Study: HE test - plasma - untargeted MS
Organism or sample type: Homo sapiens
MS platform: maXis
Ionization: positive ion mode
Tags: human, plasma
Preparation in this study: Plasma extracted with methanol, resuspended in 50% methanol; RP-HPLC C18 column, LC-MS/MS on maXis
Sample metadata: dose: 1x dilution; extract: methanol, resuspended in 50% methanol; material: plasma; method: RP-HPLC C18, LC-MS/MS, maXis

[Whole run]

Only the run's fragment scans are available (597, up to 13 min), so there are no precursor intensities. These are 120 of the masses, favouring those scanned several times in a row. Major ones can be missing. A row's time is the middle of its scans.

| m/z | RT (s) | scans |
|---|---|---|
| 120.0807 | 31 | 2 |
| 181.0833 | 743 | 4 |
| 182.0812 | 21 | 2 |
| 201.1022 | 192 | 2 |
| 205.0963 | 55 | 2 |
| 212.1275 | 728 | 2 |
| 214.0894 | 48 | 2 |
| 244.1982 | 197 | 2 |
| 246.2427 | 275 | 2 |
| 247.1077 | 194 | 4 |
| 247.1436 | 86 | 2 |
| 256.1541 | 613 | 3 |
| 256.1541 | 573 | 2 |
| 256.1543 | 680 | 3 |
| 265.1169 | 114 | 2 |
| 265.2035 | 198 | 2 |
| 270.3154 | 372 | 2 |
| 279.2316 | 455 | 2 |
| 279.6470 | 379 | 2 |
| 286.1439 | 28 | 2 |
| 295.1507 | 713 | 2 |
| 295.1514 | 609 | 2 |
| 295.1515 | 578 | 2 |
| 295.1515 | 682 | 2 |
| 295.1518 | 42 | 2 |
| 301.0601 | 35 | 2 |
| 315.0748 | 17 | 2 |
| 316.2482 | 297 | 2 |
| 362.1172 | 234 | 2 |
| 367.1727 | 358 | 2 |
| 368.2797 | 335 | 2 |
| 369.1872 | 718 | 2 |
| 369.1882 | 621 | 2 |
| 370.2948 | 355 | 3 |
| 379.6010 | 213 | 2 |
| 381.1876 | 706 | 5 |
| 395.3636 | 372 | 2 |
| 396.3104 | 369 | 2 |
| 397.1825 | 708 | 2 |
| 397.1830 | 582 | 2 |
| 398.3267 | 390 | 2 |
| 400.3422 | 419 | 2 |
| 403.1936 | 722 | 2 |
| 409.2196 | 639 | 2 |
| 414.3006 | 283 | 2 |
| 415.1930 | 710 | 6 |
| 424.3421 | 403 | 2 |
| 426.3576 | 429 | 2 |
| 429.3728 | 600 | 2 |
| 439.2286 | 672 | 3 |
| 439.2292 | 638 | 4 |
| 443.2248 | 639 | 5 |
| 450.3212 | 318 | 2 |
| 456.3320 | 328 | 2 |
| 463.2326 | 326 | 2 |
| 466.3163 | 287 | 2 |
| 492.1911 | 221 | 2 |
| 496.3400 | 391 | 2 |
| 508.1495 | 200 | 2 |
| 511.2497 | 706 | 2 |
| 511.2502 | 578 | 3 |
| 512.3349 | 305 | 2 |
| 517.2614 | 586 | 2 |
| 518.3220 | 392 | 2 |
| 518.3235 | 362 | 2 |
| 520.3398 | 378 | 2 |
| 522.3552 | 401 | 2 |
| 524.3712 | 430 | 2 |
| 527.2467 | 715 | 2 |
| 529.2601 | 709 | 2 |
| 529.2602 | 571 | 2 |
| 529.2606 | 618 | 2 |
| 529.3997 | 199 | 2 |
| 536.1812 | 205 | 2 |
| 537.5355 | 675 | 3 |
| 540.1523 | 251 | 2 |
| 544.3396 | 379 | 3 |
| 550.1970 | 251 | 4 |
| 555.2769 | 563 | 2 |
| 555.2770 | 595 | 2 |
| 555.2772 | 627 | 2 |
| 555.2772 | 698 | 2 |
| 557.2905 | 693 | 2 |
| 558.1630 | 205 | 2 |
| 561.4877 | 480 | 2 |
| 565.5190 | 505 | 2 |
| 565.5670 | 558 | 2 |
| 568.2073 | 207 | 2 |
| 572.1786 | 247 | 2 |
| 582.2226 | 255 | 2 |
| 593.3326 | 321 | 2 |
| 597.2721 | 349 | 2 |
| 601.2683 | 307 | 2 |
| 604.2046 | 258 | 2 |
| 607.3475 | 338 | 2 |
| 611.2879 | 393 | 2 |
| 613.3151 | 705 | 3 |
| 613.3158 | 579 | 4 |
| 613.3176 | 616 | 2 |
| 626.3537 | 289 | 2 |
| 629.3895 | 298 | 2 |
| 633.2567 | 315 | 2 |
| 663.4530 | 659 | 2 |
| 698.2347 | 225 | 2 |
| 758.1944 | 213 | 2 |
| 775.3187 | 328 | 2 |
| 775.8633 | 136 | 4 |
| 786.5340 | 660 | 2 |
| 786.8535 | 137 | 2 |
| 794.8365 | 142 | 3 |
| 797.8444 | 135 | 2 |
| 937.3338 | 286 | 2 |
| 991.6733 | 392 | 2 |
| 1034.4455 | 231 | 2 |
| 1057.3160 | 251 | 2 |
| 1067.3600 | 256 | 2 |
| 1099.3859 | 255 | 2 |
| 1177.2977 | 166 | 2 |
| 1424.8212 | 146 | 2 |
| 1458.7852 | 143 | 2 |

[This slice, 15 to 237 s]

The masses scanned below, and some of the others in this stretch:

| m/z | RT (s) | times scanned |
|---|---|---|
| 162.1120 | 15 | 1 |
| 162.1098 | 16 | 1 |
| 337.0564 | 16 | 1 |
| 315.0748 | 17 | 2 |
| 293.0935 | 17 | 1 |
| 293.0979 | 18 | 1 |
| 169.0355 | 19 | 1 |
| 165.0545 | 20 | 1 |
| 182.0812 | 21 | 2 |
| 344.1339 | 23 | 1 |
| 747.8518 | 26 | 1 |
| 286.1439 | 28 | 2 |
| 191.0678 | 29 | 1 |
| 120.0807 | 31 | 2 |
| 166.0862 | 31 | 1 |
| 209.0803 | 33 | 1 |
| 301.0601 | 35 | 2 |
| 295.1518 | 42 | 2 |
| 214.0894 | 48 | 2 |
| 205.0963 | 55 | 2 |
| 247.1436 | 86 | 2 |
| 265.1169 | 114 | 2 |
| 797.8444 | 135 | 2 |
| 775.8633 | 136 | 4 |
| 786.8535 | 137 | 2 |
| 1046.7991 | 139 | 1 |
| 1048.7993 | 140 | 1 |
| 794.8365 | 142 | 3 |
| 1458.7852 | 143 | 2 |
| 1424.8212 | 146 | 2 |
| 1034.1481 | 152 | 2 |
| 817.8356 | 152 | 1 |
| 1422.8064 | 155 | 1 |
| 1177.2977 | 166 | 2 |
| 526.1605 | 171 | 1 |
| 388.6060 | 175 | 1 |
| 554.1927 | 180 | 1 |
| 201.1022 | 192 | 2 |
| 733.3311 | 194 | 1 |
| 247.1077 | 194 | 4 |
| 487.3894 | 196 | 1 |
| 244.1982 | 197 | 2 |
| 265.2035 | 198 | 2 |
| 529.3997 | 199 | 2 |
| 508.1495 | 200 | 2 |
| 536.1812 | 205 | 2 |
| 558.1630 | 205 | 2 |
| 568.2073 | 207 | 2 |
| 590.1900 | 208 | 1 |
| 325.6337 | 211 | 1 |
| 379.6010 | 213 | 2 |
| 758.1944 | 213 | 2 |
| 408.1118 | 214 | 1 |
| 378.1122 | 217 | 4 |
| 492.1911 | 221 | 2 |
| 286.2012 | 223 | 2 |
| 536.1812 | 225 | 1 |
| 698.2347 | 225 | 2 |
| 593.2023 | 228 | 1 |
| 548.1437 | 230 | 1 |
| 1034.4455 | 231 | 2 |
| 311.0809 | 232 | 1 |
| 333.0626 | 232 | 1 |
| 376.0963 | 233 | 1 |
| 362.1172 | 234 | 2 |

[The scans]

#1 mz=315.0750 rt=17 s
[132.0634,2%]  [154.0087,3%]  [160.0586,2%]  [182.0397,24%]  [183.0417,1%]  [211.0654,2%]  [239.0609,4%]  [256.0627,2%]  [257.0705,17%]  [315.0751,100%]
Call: Formula candidates: C11H15N4O5S+ 0.10.

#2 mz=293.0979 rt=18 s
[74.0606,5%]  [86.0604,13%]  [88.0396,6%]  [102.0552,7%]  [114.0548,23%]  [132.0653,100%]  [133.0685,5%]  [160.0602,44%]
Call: C10H16N2O8, seen as [M+H]+. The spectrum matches EDTA, O=C(O)CN(CCN(CC(=O)O)CC(=O)O)CC(=O)O (MSI level 2). Isomers are not excluded. Compound class: Organic acids and derivatives > Carboxylic acids and derivatives.
Assigned peaks:
  74.0606 C3H8NO+
  86.0604 C4H8NO+
  88.0396 C3H6NO2+
  102.0552 C4H8NO2+
  114.0548 C5H8NO2+
  132.0653 C5H10NO3+
  160.0602 C6H10NO4+

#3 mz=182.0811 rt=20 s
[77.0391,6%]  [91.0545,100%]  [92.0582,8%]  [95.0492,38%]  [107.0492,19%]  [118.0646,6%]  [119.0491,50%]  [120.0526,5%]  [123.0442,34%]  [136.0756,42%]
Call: [M+H]+ of Tyrosine (C9H11NO3); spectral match. NC(Cc1ccc(O)cc1)C(=O)O. Class: Organic acids and derivatives / Carboxylic acids and derivatives.
Assigned peaks:
  77.0391 C6H5+ phenyl
  91.0545 C7H7+ benzyl/tropylium
  95.0492 C6H7O+ (loss of C3H5NO2)
  107.0492 C7H7O+ hydroxybenzyl
  118.0646 C8H8N+ (loss of CH2O2 + H2O)
  119.0491 C8H7O+ (loss of CH5NO2)
  136.0756 C8H10NO+ tyrosine immonium

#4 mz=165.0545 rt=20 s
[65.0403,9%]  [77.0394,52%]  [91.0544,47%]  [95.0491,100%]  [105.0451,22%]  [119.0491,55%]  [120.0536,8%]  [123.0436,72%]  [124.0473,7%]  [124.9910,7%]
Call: The ion is C9H9O3+. (p = 1.00).
Assigned peaks:
  77.0394 C6H5+ (loss of C3H4O3)
  91.0544 C7H7+ (loss of C2H2O3)
  95.0491 C6H7O+ (loss of C3H2O2)
  119.0491 C8H7O+ (loss of CH2O2)

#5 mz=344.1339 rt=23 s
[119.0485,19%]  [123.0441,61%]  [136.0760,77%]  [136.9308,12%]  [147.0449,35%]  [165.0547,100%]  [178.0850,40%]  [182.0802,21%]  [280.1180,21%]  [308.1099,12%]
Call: Ion C15H22NO8+, likely [M+H]+ of C15H21NO8; structure open. (p = 0.95). Likely class: Carboxylic acids and derivatives.
Ranked candidates for C15H21NO8 [M+H]+:
  O=C(O)C(Cc1ccc(O)cc1)NC1OC(CO)C(O)C(O)C1O 10%
  N-Fructosyl tyrosine, O=C(O)C(Cc1ccc(O)cc1)NCC1(O)OC(CO)C(O)C1O 8%
  N-(1-deoxy-fructopyranos-1-yl)-tyrosine betaine, O=C(O)C(Cc1ccc(O)cc1)NCC1(O)OCC(O)C(O)C1O 8%
  O=C(O)C(Cc1ccc(O)cc1)NC1(CO)OC(CO)C(O)C1O 5%
  O=CC(NC(Cc1ccc(O)cc1)C(=O)O)C(O)C(O)C(O)CO (in silico) 3%
  something else 66%
Assigned peaks:
  119.0485 C8H7O+
  136.0760 C8H10NO+
  147.0449 C9H7O2+
  165.0547 C9H9O3+
  182.0802 C9H12NO3+
  280.1180 C14H18NO5+ (loss of CH2O2 + H2O)

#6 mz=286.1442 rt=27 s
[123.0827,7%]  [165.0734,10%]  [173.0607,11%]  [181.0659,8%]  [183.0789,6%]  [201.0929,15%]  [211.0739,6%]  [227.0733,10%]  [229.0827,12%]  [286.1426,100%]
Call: Tentative composition C17H20NO3+.

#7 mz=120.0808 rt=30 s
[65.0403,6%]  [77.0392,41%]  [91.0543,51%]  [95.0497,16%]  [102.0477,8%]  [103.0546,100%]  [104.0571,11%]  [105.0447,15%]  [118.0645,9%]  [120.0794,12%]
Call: The ion is C8H10N+. (p = 1.00).
Assigned peaks:
  77.0392 C6H5+ (loss of C2H5N)
  91.0543 C7H7+ (loss of CH3N)
  103.0546 C8H7+ (loss of NH3)
  120.0794 precursor

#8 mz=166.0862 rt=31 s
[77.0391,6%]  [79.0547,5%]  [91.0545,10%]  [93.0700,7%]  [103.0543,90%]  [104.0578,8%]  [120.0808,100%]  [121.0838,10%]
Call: [M+H]+ of Phenylalanine (C9H11NO2); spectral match. NC(Cc1ccccc1)C(=O)O No standard was run, so an isomer is possible. (Organic acids and derivatives / Carboxylic acids and derivatives).
Assigned peaks:
  79.0547 C6H7+ (loss of C3H5NO2)
  91.0545 C7H7+ benzyl/tropylium
  93.0700 C7H9+ (loss of C2H3NO2)
  103.0543 C8H7+ (loss of CH5NO2)
  120.0808 C8H10N+ phenylalanine immonium

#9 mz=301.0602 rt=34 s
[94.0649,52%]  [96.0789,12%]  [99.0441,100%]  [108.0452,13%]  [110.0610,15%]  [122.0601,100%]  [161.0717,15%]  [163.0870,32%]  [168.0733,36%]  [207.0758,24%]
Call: [M+H]+ of C10H12N4O5S; best candidate, uncertain: Tazobactam, CC1(Cn2ccnn2)C(C(=O)O)N2C(=O)CC2S1(=O)=O. (p = 0.65). Likely class: Carboxylic acids and derivatives.
Ranked candidates for C10H12N4O5S [M+H]+:
  Tazobactam, CC1(Cn2ccnn2)C(C(=O)O)N2C(=O)CC2S1(=O)=O 65%
  CC1(n2ccnn2)CS(=O)(=O)C2CC(=O)N2C1C(=O)O 5%
  CC(C1C(C(=O)O)N2C(=O)CC2S1(=O)=O)n1ccnn1 4%
  something else 26%
Assigned peaks:
  94.0649 C6H8N+
  99.0441 C5H7O2+
  108.0452 C6H6NO+
  110.0610 C6H8NO+
  122.0601 C7H8NO+
  161.0717 C9H9N2O+
  163.0870 C9H11N2O+
  207.0758 C10H11N2O3+ (loss of H2N2O2S)

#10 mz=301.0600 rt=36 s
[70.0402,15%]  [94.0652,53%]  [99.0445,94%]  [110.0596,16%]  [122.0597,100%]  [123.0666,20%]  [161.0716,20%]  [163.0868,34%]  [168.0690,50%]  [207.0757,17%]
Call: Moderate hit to Tazobactam, CC1(Cn2ccnn2)C(C(=O)O)N2C(=O)CC2S1(=O)=O; C10H12N4O5S as [M+H]+. The formula is firmer than the structure. Class: Organic acids and derivatives > Carboxylic acids and derivatives.
Assigned peaks:
  94.0652 C6H8N+
  99.0445 C5H7O2+
  110.0596 C6H8NO+
  122.0597 C7H8NO+
  161.0716 C9H9N2O+
  163.0868 C9H11N2O+
  207.0757 C10H11N2O3+ (loss of H2N2O2S)

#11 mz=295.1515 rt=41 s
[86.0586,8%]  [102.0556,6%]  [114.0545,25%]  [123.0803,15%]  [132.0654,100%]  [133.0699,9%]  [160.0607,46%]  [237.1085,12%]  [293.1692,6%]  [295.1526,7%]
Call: By mass alone: 160.0607 C6H10NO4+, 132.0654 C5H10NO3+, 114.0545 C5H8NO2+.

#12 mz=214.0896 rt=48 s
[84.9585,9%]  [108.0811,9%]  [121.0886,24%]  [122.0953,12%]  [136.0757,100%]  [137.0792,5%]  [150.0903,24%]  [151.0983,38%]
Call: Tentative composition C10H16NO2S+. The call may need more than this one scan. (p = 0.81).
Ranked candidates for C10H15NO2S [M+H]+:
  4-methoxy-3,5-dimethyl-2-(methylsulfinylmethyl)pyridine, COc1c(C)cnc(CS(C)=O)c1C 33%
  something else 67%
Assigned peaks:
  108.0811 C7H10N+
  121.0886 C8H11N+•
  136.0757 C8H10NO+ (loss of C2H6OS)
  151.0983 C9H13NO+•

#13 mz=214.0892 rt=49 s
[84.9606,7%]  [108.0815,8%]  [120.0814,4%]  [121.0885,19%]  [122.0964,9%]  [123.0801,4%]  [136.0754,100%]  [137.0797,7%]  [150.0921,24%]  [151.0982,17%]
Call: Ion C10H16NO2S+, likely [M+H]+ of C10H15NO2S; structure open. (p = 0.96). Likely class: Pyridines and derivatives.
Ranked candidates for C10H15NO2S [M+H]+:
  4-methoxy-3,5-dimethyl-2-(methylsulfinylmethyl)pyridine, COc1c(C)cnc(CS(C)=O)c1C 36%
  something else 64%
Assigned peaks:
  108.0815 C7H10N+
  120.0814 C8H10N+ (loss of C2H6O2S)
  121.0885 C8H11N+•
  122.0964 C8H12N+ (loss of C2H4O2S)
  136.0754 C8H10NO+ (loss of C2H6OS)
  150.0921 C9H12NO+ (loss of CH4OS)
  151.0982 C9H13NO+•

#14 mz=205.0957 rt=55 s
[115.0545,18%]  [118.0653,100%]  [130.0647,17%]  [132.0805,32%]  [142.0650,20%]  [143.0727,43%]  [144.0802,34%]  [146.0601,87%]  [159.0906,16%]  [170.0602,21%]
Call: Losses from the precursor: CH2O2 to 159.0906, C2H5NO2 to 130.0647. By mass alone: 142.0650 C10H8N+, 132.0805 C9H10N+, 130.0647 C9H8N+, 118.0653 C8H8N+, 115.0545 C9H7+. Commonly read as 130.0647 (indole methylene), though other structures fit.

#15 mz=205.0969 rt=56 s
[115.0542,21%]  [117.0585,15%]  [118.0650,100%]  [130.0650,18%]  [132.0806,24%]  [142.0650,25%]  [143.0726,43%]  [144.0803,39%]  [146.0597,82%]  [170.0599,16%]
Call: Tryptophan, C11H12N2O2, [M+H]+, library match (level 2). SMILES NC(Cc1c[nH]c2ccccc12)C(=O)O. Class: Organoheterocyclic compounds > Indoles and derivatives.
Assigned peaks:
  115.0542 C9H7+ (loss of C2H6N2O2)
  118.0650 C8H8N+ (loss of C3H5NO2)
  130.0650 C9H8N+ indolylmethyl (quinolinium)
  132.0806 C9H10N+ (loss of C2H3NO2)
  142.0650 C10H8N+ (loss of CH5NO2)
  143.0726 C10H9N+•
  144.0803 C10H10N+ (loss of CH3NO2)
  146.0597 C9H8NO+ (loss of C2H5NO)
  170.0599 C11H8NO+ (loss of H2O + NH3)

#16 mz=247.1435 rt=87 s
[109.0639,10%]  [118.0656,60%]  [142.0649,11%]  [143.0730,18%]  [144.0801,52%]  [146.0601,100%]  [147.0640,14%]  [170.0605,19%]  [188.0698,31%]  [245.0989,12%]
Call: The ion is C14H19N2O2+. (p = 1.00). Likely class: Carboxylic acids and derivatives.
Assigned peaks:
  109.0639 C7H9O+
  118.0656 C8H8N+
  142.0649 C10H8N+
  143.0730 C10H9N+•
  144.0801 C10H10N+
  146.0601 C9H8NO+
  170.0605 C11H8NO+
  188.0698 C11H10NO2+ (loss of C3H9N)

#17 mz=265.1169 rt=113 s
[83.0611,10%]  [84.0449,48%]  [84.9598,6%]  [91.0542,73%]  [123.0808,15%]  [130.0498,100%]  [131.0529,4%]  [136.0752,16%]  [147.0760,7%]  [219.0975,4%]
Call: [M+H]+ of C13H16N2O4, probably Phenylacetylglutamine, NC(=O)CCC(NC(=O)Cc1ccccc1)C(=O)O. (p = 0.90). Likely class: Carboxylic acids and derivatives.
Ranked candidates for C13H16N2O4 [M+H]+:
  Phenylacetylglutamine, NC(=O)CCC(NC(=O)Cc1ccccc1)C(=O)O 90%
  something else 10%
Assigned peaks:
  83.0611 C4H7N2+
  84.0449 C4H6NO+
  91.0542 C7H7+ benzyl/tropylium
  130.0498 C5H8NO3+
  136.0752 C8H10NO+
  147.0760 C5H11N2O3+

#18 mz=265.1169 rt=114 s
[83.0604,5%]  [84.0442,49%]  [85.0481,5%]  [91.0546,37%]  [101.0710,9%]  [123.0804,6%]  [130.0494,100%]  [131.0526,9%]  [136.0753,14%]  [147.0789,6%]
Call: Best structure, with high confidence: Phenylacetylglutamine, NC(=O)CCC(NC(=O)Cc1ccccc1)C(=O)O (C13H16N2O4, [M+H]+). (p = 0.94). Likely class: Carboxylic acids and derivatives.
Ranked candidates for C13H16N2O4 [M+H]+:
  Phenylacetylglutamine, NC(=O)CCC(NC(=O)Cc1ccccc1)C(=O)O 94%
  something else 6%
Assigned peaks:
  83.0604 C4H7N2+
  84.0442 C4H6NO+
  91.0546 C7H7+ benzyl/tropylium
  101.0710 C4H9N2O+
  130.0494 C5H8NO3+
  136.0753 C8H10NO+

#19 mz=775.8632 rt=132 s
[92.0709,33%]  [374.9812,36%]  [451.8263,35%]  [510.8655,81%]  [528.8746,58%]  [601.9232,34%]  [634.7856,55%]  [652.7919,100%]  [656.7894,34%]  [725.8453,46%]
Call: By mass alone: 92.0709 C3H10NO2+.

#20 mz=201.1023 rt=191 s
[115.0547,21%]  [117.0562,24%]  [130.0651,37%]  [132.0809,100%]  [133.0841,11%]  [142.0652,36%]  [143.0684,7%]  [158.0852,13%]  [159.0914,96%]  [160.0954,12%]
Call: The ion is C12H13N2O+. (p = 0.99).
Assigned peaks:
  115.0547 C9H7+ (loss of C3H6N2O)
  130.0651 C9H8N+ (loss of C3H5NO)
  132.0809 C9H10N+ (loss of C3H3NO)
  142.0652 C10H8N+ (loss of C2H5NO)
  159.0914 C10H11N2+ (loss of C2H2O)

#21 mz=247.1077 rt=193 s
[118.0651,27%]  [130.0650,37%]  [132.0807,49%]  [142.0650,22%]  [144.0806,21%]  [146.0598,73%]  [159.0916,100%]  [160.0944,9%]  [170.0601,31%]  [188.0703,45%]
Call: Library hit: N-Acetyltryptophan; C13H14N2O3; [M+H]+; CC(O)=NC(Cc1c[nH]c2ccccc12)C(=O)O. (Organic acids and derivatives / Carboxylic acids and derivatives).
Assigned peaks:
  118.0651 C8H8N+
  130.0650 C9H8N+ indolylmethyl (quinolinium)
  132.0807 C9H10N+
  142.0650 C10H8N+
  144.0806 C10H10N+
  146.0598 C9H8NO+
  159.0916 C10H11N2+ tryptophan immonium
  170.0601 C11H8NO+ (loss of C2H7NO2)
  188.0703 C11H10NO2+ (loss of C2H5NO)

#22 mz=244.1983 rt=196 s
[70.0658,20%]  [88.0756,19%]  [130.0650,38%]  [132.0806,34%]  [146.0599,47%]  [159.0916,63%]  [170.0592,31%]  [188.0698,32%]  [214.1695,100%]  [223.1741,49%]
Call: No annotation.

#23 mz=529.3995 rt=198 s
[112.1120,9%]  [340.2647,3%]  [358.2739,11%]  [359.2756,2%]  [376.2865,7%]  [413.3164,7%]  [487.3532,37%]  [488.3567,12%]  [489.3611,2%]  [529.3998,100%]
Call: Best structure, with high confidence: Rocuronium, C=CC[N+]1(C2CC3C4CCC5CC(O)C(N6CCOCC6)CC5(C)C4CCC3(C)C2OC(C)=O)CCCC1 (C32H53N2O4, [M]+). (p = 0.94). Likely class: Steroids and steroid derivatives.
Ranked candidates for C32H53N2O4 [M]+:
  Rocuronium, C=CC[N+]1(C2CC3C4CCC5CC(O)C(N6CCOCC6)CC5(C)C4CCC3(C)C2OC(C)=O)CCCC1 94%
  something else 6%
Assigned peaks:
  112.1120 C7H14N+
  358.2739 C23H36NO2+
  413.3164 C26H41N2O2+
  487.3532 C29H47N2O4+ (loss of C3H6)
  529.3998 precursor

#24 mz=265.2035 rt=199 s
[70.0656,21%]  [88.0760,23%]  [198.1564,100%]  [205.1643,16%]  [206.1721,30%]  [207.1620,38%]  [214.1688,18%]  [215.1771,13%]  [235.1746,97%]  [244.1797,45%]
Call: By mass alone: 88.0760 C4H10NO+, 70.0656 C4H8N+. Commonly read as 70.0656 (proline immonium), though other structures fit.

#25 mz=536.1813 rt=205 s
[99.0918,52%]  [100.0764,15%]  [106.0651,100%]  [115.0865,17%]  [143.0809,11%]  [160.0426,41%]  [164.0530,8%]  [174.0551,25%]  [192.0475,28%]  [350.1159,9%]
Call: [M+H]+ of C23H29N5O8S; a weak lead is CCN(CCNC(=O)NC(C(=O)NC1C(=O)N2C1SC(C)(C)C2C(=O)O)c1ccccc1)C(=O)C(=O)O or something close to it. (p = 0.54).
Assigned peaks:
  99.0918 C5H11N2+
  100.0764 C5H10NO+
  106.0651 C7H8N+
  115.0865 C5H11N2O+
  143.0809 C6H11N2O2+
  160.0426 C6H10NO2S+
  164.0530 C9H10NS+
  174.0551 C10H8NO2+
  192.0475 C10H10NOS+
  350.1159 C16H20N3O4S+

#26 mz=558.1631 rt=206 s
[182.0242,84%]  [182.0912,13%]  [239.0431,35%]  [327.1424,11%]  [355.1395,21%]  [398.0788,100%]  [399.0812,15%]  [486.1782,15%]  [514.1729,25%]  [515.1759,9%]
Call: Elutes with scan 25, and together they fit one molecule, C23H29N5O8S, as [M+H]+ there and [M+Na]+ here. [M+Na]+ of C23H29N5O8S; a weak lead is CCN(CCNC(=O)NC(C(=O)NC1C(=O)N2C1SC(C)(C)C2C(=O)O)c1ccccc1)C(=O)C(=O)O or something close to it. (p = 0.50).
Assigned peaks:
  239.0431 C11H8N2NaO3+
  398.0788 C17H17N3NaO5S+
  486.1782 C21H29N5NaO5S+ (loss of C2O3)
  514.1729 C22H29N5NaO6S+ (loss of CO2)

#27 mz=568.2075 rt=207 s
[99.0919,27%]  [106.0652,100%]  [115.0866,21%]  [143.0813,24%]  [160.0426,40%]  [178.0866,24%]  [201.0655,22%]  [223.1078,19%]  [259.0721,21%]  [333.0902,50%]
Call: Tentative composition C24H34N5O9S+. (p = 0.55).
Assigned peaks:
  99.0919 C5H11N2+
  106.0652 C7H8N+
  115.0866 C5H11N2O+
  143.0813 C6H11N2O2+
  160.0426 C6H10NO2S+
  178.0866 C10H12NO2+
  223.1078 C11H15N2O3+
  333.0902 C16H17N2O4S+

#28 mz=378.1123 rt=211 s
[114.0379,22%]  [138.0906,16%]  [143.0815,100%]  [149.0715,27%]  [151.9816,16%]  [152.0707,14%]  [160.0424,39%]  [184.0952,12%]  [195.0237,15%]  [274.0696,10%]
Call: By mass alone: 152.0707 C8H10NO2+, 143.0815 C6H11N2O2+.

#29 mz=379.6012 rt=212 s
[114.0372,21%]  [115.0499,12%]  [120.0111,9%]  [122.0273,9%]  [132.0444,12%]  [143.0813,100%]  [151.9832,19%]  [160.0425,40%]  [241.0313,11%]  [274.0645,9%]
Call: By mass alone: 143.0813 C6H11N2O2+, 115.0499 C4H7N2O2+.

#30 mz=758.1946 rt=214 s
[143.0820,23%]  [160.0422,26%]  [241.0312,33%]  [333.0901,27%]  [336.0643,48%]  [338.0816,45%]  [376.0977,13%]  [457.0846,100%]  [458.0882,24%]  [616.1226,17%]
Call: Tentative composition C29H40N7O11S3+. (p = 0.55).
Assigned peaks:
  143.0820 C6H11N2O2+
  160.0422 C6H10NO2S+

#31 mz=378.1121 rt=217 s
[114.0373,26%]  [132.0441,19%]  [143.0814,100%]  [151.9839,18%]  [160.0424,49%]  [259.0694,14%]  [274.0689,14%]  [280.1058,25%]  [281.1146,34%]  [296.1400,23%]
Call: By mass alone: 143.0814 C6H11N2O2+, 132.0441 C8H6NO+.

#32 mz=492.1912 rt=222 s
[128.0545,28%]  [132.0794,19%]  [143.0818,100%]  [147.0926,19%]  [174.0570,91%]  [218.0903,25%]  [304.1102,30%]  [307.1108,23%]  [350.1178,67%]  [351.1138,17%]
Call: [M+H]+ of C22H29N5O6S, probably CCN1CCN(C(=O)NC(C(=O)NCC2NC(C(=O)O)C(C)(C)S2)c2ccccc2)C(=O)C1=O. (p = 0.73). Likely class: Carboxylic acids and derivatives.
Ranked candidates for C22H29N5O6S [M+H]+:
  CCN1CCN(C(=O)NC(C(=O)NCC2NC(C(=O)O)C(C)(C)S2)c2ccccc2)C(=O)C1=O 73%
  something else 27%
Assigned peaks:
  143.0818 C6H11N2O2+
  147.0926 C9H11N2+
  307.1108 C15H19N2O3S+
  350.1178 C16H20N3O4S+
  351.1138 C17H21NO5S+•

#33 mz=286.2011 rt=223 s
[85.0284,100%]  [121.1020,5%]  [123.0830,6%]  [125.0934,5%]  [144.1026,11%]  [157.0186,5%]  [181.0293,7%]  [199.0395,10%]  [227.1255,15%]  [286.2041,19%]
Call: The ion is C15H28NO4+. (p = 0.98). Likely class: Fatty Acyls. A better scan would help confirm this.
Assigned peaks:
  85.0284 C4H5O2+
  121.1020 C9H13+
  144.1026 C7H14NO2+
  286.2041 precursor

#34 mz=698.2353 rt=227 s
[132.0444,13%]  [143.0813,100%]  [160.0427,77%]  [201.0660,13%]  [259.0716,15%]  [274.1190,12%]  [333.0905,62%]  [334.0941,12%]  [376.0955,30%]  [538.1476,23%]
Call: By mass alone: 143.0813 C6H11N2O2+. Formula candidates: C38H40N3O6S2+ 0.11.

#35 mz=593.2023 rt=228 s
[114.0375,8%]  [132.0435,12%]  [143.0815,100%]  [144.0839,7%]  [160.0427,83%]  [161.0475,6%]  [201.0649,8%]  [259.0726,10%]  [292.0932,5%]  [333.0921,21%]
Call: Ion C25H33N6O9S+, likely [M+H]+ of C25H32N6O9S; structure open. (p = 0.95). Likely class: Carboxylic acids and derivatives.
Ranked candidates for C25H32N6O9S [M+H]+:
  CCN1CCN(C(=O)NC(C(=O)NC(C(=O)NCC(=O)O)C2NC(C(=O)O)C(C)(C)S2)c2ccccc2)C(=O)C1=O (in silico) 21%
  something else 79%
Assigned peaks:
  114.0375 C5H8NS+
  132.0435 C8H6NO+
  143.0815 C6H11N2O2+
  160.0427 C6H10NO2S+
  292.0932 C13H14N3O5+
  333.0921 C12H17N2O9+

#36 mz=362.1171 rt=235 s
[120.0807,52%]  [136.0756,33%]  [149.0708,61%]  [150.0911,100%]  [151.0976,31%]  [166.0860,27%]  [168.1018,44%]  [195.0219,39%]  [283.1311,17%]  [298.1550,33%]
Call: [M+H]+ of C17H19N3O4S. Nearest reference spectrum Omeprazole sulfone, COc1ccc2[nH]c(S(=O)(=O)Cc3ncc(C)c(OC)c3C)nc2c1; the fit is partial, so an isomer is as likely. Belongs to Organoheterocyclic compounds > Benzimidazoles.
Assigned peaks:
  120.0807 C8H10N+
  136.0756 C8H10NO+
  149.0708 C8H9N2O+
  150.0911 C9H12NO+
  166.0860 C9H12NO2+
  168.1018 C9H14NO2+
  195.0219 C8H7N2O2S+
  283.1311 C16H17N3O2+•
  298.1550 C17H20N3O2+ (loss of O2S)

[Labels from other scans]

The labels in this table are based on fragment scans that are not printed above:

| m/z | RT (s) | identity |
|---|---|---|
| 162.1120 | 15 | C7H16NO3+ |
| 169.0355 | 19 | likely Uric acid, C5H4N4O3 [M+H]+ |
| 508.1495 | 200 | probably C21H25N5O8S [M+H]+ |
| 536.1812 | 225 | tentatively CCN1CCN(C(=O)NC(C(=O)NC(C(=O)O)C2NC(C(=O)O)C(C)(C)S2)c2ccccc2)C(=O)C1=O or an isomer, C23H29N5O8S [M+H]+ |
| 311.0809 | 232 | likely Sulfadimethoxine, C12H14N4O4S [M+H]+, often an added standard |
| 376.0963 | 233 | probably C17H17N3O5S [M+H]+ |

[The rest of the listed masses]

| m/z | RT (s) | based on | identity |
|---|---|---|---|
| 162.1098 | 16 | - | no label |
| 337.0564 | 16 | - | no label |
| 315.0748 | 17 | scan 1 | no label |
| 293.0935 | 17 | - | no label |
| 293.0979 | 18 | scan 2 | putatively EDTA, C10H16N2O8 [M+H]+, usually a lab contaminant |
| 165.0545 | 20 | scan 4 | C9H9O3+ |
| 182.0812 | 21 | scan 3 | putatively Tyrosine, C9H11NO3 [M+H]+ |
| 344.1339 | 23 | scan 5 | probably C15H21NO8 [M+H]+ |
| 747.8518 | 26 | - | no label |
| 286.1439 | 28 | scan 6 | tentatively C17H20NO3+ |
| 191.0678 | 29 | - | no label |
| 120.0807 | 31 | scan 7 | C8H10N+ |
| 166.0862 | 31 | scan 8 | putatively Phenylalanine, C9H11NO2 [M+H]+ |
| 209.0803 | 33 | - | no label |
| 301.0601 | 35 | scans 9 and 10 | tentatively Tazobactam, C10H12N4O5S [M+H]+ |
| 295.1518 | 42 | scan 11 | no label |
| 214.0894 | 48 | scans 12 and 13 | probably C10H15NO2S [M+H]+ |
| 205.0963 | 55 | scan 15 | putatively Tryptophan, C11H12N2O2 [M+H]+ |
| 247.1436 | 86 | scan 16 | C14H19N2O2+ |
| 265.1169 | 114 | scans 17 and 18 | likely Phenylacetylglutamine, C13H16N2O4 [M+H]+ |
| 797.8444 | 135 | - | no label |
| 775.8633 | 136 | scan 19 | no label |
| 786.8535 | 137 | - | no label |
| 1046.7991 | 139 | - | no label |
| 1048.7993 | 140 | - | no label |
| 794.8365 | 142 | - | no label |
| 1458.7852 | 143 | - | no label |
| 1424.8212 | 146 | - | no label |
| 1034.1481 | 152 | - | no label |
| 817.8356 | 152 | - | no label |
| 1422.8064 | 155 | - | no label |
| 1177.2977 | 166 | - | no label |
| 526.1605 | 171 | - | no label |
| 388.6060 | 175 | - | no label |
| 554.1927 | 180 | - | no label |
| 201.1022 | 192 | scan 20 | C12H13N2O+ |
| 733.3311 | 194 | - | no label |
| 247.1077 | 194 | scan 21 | putatively N-Acetyltryptophan, C13H14N2O3 [M+H]+ |
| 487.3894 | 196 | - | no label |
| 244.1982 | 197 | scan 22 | no label |
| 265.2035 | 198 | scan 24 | no label |
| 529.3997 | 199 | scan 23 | Rocuronium, C32H53N2O4 [M]+ |
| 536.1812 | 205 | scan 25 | tentatively CCN(CCNC(=O)NC(C(=O)NC1C(=O)N2C1SC(C)(C)C2C(=O)O)c1ccccc1)C(=O)C(=O)O or an isomer, C23H29N5O8S [M+H]+ |
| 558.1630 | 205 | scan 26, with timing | probably [M+Na]+ of the molecule that gives 536.1812 (C23H29N5O8S) |
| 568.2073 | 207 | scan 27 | tentatively C24H34N5O9S+ |
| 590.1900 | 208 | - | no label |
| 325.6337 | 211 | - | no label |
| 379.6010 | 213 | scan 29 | no label |
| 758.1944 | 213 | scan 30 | tentatively C29H40N7O11S3+ |
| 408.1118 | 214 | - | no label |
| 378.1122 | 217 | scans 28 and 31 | no label |
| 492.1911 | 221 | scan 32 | likely CCN1CCN(C(=O)NC(C(=O)NCC2NC(C(=O)O)C(C)(C)S2)c2ccccc2)C(=O)C1=O, C22H29N5O6S [M+H]+ |
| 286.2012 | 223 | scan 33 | probably C15H28NO4+ |
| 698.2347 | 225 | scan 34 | no label |
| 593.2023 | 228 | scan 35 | probably C25H32N6O9S [M+H]+ |
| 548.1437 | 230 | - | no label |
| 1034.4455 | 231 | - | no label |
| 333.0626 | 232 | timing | probably [M+Na]+ of the molecule that gives 311.0809 (likely Sulfadimethoxine), often an added standard |
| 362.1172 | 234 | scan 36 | tentatively Omeprazole sulfone or an isomer, C17H19N3O4S [M+H]+ |

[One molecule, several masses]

- At 205 s, 2 masses probably come from one molecule, tentatively CCN(CCNC(=O)NC(C(=O)NC1C(=O)N2C1SC(C)(C)C2C(=O)O)c1ccccc1)C(=O)C(=O)O or an isomer (C23H29N5O8S): 536.1812 [M+H]+ and 558.1630 [M+Na]+.
- At 232 s, 2 masses probably come from one molecule, likely Sulfadimethoxine (C12H14N4O4S), often an added standard: 311.0809 [M+H]+ and 333.0626 [M+Na]+.